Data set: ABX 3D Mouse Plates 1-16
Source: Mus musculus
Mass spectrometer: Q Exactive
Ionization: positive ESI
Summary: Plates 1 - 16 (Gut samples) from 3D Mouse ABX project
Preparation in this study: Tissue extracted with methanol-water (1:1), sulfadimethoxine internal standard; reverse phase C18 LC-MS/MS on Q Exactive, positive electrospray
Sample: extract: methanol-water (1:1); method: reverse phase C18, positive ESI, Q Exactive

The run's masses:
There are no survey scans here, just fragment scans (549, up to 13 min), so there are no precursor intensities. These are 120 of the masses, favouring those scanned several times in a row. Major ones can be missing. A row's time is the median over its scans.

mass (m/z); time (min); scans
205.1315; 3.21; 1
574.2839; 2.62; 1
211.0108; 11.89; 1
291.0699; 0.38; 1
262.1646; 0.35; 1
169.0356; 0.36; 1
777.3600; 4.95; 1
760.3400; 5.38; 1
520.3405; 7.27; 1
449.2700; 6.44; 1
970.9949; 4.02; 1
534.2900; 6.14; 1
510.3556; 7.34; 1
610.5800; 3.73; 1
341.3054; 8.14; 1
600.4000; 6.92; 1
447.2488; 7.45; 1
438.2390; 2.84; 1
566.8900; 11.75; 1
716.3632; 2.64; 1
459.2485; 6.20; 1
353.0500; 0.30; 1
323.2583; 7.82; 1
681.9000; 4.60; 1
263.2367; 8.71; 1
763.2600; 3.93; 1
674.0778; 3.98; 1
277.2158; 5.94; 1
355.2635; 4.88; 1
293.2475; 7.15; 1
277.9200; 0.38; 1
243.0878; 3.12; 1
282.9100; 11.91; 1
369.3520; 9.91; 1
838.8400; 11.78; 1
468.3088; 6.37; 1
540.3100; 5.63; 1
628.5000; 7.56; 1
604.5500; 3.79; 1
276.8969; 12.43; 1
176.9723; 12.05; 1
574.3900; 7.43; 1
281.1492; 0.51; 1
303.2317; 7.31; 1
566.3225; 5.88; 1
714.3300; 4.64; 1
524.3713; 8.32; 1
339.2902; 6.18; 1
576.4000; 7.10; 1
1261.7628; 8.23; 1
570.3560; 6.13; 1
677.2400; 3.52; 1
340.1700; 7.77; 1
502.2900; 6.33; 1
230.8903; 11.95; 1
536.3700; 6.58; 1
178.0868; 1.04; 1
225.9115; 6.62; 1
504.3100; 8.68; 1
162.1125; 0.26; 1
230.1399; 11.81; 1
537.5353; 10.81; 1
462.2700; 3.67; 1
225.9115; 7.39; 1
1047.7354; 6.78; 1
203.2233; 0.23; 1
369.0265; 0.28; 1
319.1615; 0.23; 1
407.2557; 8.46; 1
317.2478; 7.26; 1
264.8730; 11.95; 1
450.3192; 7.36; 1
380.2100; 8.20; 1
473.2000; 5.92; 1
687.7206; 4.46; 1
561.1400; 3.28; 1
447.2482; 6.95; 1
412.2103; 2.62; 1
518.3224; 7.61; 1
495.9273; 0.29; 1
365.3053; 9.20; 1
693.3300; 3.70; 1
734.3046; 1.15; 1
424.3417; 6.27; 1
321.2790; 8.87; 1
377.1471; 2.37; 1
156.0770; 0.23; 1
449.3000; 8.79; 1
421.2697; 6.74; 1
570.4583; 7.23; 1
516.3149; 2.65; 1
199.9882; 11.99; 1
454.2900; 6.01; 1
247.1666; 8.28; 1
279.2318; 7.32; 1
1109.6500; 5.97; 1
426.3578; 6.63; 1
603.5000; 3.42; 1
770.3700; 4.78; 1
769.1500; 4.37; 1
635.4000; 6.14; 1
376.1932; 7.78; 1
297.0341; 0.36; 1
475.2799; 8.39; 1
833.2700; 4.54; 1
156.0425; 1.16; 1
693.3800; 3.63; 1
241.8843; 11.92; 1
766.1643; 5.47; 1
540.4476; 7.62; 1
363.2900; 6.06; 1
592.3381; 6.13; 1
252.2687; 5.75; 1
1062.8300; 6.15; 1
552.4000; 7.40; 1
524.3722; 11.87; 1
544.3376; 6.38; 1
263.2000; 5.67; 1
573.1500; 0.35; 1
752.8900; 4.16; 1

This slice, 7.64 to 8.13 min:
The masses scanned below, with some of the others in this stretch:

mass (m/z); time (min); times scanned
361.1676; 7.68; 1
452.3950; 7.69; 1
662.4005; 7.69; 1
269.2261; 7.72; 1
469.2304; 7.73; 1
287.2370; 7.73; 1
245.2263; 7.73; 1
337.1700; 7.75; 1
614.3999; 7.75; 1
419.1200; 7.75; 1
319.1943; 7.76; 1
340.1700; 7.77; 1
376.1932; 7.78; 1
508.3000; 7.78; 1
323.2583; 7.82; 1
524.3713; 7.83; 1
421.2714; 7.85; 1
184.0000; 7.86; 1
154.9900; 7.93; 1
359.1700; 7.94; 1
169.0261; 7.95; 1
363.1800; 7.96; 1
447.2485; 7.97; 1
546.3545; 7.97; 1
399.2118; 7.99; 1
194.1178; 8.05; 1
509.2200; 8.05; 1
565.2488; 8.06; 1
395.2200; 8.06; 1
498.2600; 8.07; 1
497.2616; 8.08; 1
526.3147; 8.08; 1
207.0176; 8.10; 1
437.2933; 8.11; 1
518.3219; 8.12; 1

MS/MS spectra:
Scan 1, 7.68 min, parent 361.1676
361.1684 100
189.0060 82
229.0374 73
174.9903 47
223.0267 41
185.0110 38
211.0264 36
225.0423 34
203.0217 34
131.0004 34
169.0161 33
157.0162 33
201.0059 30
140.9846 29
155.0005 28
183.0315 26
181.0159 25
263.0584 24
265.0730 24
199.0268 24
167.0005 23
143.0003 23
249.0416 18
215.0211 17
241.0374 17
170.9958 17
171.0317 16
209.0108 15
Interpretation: Reads as metal adduct ion. Estimated probability 0.87.

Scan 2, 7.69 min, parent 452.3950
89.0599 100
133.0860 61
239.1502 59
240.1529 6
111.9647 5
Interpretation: Likely CCCCCCCCCCCCCCOCCOCCOCCOCCOCCO or a close isomer (C24H50O6, [M+NH4]+). Estimated probability 0.74. Likely class: Organooxygen compounds.
Assigned peaks:
- m/z 239.1502 C10H23O6+

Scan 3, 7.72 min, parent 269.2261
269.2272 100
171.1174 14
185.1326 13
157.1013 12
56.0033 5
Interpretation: Best ion formula, uncertain: C20H29+. Estimated probability 0.70.
Assigned peaks:
- m/z 269.2272 C20H29+ (precursor)
- m/z 185.1326 C14H17+ loss of C6H12
- m/z 171.1174 C13H15+ loss of C7H14
- m/z 157.1013 C12H13+

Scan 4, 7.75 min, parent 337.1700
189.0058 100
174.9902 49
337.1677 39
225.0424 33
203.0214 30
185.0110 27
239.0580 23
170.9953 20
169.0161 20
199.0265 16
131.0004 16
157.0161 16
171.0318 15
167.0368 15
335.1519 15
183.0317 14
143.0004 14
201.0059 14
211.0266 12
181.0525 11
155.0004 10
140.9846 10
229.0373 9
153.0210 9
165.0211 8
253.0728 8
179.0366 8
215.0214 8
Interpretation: Likely nickel adduct ion: NiC15H35O2S+. Estimated probability 0.66.

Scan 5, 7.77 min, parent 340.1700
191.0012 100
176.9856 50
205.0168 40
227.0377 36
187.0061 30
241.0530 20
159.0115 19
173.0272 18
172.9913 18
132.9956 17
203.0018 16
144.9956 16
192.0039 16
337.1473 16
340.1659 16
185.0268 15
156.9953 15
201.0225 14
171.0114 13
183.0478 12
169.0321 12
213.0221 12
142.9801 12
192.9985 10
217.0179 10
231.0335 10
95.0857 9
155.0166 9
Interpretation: Small ions: 95.0857 C7H11+.

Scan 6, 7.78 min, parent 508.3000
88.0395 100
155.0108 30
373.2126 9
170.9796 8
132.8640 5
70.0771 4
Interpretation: Small ions: 88.0395 C3H6NO2+. Formula candidates: C22H48NNaO8P+ 0.10.

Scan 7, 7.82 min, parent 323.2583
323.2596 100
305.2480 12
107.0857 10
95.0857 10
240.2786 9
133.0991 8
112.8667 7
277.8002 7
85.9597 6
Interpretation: Composition C20H35O3+; not identified further.

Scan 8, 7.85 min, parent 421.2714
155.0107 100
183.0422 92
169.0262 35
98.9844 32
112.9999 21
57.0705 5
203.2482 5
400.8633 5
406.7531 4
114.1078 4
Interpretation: Best ion formula, uncertain: C21H42O6P+. Estimated probability 0.58.
Assigned peaks:
- m/z 183.0422 C5H12O5P+
- m/z 169.0262 C4H10O5P+
- m/z 155.0107 C3H8O5P+
- m/z 112.9999 CH6O4P+
- m/z 98.9844 H4O4P+
- m/z 57.0705 C4H9+

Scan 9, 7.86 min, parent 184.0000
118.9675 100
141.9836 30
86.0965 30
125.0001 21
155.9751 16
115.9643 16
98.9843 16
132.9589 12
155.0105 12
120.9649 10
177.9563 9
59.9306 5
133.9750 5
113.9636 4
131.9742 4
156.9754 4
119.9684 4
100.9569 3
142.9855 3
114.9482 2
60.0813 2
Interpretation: Reads as inorganic or metal-containing ion. Estimated probability 0.80.

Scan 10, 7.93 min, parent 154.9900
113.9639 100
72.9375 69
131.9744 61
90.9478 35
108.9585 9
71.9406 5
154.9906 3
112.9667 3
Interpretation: Reads as inorganic or metal-containing ion. Estimated probability 0.80.

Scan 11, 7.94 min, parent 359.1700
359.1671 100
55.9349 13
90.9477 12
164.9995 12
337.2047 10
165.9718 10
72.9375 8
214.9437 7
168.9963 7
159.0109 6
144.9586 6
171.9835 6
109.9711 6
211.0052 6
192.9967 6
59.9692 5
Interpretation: Likely iron adduct ion: FeC17H35O2S+. A better scan would help confirm this. Estimated probability 0.82.

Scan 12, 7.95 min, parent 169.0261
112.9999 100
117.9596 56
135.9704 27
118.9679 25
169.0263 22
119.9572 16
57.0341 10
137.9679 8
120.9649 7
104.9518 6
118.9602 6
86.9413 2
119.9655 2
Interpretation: Composition C4H10O5P+; not identified further. A better scan would help confirm this. Some main peaks are unassigned, so the spectrum may be mixed.

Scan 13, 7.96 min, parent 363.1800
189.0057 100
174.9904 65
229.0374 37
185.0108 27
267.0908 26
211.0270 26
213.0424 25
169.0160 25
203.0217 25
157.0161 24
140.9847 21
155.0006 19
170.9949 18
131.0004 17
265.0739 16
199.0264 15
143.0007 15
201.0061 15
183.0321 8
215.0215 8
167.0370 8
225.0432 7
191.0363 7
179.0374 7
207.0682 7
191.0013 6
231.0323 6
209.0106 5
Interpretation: Reads as metal adduct ion. Estimated probability 0.86.

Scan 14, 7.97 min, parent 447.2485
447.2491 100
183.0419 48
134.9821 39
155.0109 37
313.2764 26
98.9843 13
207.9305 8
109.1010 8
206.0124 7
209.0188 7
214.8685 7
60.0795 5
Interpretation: Tentatively CCCCCCCCCCCCCCCC(=O)OCC(O)COP(=O)(O)OC or a related isomer (C20H41O7P, [M+Na]+). Estimated probability 0.60. Likely class: Glycerophospholipids.
Assigned peaks:
- m/z 447.2491 C20H41NaO7P+ (precursor)
- m/z 209.0188 C4H11NaO6P+
- m/z 134.9821 CH5NaO4P+
- m/z 109.1010 C8H13+

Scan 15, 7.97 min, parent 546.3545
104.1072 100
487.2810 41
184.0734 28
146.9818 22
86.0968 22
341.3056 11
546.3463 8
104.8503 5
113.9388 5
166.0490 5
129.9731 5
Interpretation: C26H54NNaO7P+; most likely C26H54NO7P as [M+Na]+. No structure assigned. Estimated probability 0.96. Likely class: Glycerophospholipids.
Assigned peaks:
- m/z 487.2810 C23H45NaO7P+ loss of C3H9N
- m/z 341.3056 C21H41O3+
- m/z 146.9818 C2H5NaO4P+
- m/z 104.1072 C5H14NO+
- m/z 86.0968 C5H12N+

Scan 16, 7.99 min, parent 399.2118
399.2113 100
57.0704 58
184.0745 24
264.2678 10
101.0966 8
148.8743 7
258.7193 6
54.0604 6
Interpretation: Small ions: 101.0966 C6H13O+, 57.0704 C4H9+.

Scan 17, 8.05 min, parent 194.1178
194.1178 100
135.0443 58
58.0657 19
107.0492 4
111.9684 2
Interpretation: [M]+ of C11H16NO2; best candidate, uncertain: (4-carboxyphenyl)methyl-trimethylazanium, C[N+](C)(C)Cc1ccc(C(=O)O)cc1. Estimated probability 0.58.
Assigned peaks:
- m/z 194.1178 C11H16NO2+ (precursor)
- m/z 135.0443 C8H7O2+ loss of C3H9N
- m/z 107.0492 C7H7O+ loss of C4H9NO
- m/z 58.0657 C3H8N+
Candidates for C11H16NO2 [M]+, with the chance of each:
- (4-carboxyphenyl)methyl-trimethylazanium, C[N+](C)(C)Cc1ccc(C(=O)O)cc1: 0.58
- (3-carboxyphenyl)methyl-trimethylazanium, C[N+](C)(C)Cc1cccc(C(=O)O)c1: 0.06
- other: 0.36

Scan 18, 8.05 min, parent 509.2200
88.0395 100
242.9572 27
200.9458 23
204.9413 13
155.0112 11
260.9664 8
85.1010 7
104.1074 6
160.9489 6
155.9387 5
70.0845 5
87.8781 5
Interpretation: Small ions: 104.1074 C5H14NO+, 88.0395 C3H6NO2+, 85.1010 C6H13+.

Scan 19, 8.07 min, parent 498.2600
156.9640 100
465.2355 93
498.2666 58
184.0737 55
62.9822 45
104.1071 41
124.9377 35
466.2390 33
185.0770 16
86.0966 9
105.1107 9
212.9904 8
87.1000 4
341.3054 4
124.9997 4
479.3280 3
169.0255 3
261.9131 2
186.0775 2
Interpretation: Small ions: 104.1071 C5H14NO+, 86.0966 C5H12N+. Often a marker: 104.1071 (choline); isomers are possible.

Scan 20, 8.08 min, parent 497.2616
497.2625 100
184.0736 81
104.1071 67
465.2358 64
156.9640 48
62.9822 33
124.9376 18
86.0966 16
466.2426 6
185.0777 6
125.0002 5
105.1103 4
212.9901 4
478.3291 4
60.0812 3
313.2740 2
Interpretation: Mass differences fit CH4O to 465.2358. Small ions: 104.1071 C5H14NO+, 86.0966 C5H12N+. Often a marker: 104.1071 (choline); isomers are possible.

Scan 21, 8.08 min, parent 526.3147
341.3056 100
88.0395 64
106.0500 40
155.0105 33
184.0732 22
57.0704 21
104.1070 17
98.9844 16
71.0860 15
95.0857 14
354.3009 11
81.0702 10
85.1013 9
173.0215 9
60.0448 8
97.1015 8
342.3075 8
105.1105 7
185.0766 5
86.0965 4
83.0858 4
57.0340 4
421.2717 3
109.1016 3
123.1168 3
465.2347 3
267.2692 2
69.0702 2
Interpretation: Tentatively the lipid LPS 18:0 (C24H48NO9P, [M+H]+). Estimated probability 0.92.
Assigned peaks:
- m/z 354.3009 C21H40NO3+
- m/z 341.3056 C21H41O3+
- m/z 184.0732 C5H15NO4P+
- m/z 173.0215 C3H10O6P+
- m/z 155.0105 C3H8O5P+
- m/z 106.0500 C3H8NO3+
- m/z 104.1070 C5H14NO+
- m/z 98.9844 H4O4P+
- m/z 97.1015 C7H13+
- m/z 95.0857 C7H11+
- m/z 88.0395 C3H6NO2+
- m/z 86.0965 C5H12N+
- m/z 85.1013 C6H13+
- m/z 83.0858 C6H11+
- m/z 81.0702 C6H9+
- m/z 71.0860 C5H11+
- m/z 60.0448 C2H6NO+
- m/z 57.0704 C4H9+

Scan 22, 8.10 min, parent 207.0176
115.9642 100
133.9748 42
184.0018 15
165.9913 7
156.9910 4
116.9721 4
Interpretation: Reads as inorganic or metal-containing ion. A better scan would help confirm this. Estimated probability 0.78.

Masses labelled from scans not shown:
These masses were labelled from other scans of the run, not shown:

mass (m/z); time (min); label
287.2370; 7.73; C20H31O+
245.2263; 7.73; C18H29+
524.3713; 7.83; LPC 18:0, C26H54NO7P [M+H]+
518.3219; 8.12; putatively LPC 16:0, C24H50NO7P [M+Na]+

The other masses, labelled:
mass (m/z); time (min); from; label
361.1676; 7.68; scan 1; probably a metal adduct ion
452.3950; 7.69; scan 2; likely CCCCCCCCCCCCCCOCCOCCOCCOCCOCCO or an isomer, C24H50O6 [M+NH4]+, usually a lab contaminant
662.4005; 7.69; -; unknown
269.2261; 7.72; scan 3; tentatively C20H29+
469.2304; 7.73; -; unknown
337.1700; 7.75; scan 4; probably a nickel adduct ion
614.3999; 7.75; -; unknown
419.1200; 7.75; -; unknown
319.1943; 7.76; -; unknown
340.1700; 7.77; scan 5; unknown
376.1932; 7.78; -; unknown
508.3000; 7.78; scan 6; unknown
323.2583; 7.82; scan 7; probably C20H35O3+
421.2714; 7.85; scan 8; tentatively C21H42O6P+
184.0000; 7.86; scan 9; probably an inorganic or metal-containing ion
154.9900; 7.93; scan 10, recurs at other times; probably an inorganic or metal-containing ion (perhaps background, or a peak's tail)
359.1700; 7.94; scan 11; probably an iron adduct ion
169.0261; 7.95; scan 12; probably C4H10O5P+ (the spectrum may be mixed)
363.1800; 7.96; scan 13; probably a metal adduct ion
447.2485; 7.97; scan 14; tentatively CCCCCCCCCCCCCCCC(=O)OCC(O)COP(=O)(O)OC or an isomer, C20H41O7P [M+Na]+
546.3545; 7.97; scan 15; probably C26H54NO7P [M+Na]+
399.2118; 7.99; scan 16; unknown
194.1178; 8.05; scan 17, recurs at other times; tentatively (4-carboxyphenyl)methyl-trimethylazanium, C11H16NO2 [M]+, usually a lab contaminant (perhaps background, or a peak's tail)
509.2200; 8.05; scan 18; unknown
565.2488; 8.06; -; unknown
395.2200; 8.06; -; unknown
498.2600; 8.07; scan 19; unknown
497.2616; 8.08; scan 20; unknown
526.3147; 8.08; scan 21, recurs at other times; tentatively LPS 18:0, C24H48NO9P [M+H]+ (perhaps background, or a peak's tail)
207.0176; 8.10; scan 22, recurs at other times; probably an inorganic or metal-containing ion (perhaps background, or a peak's tail)
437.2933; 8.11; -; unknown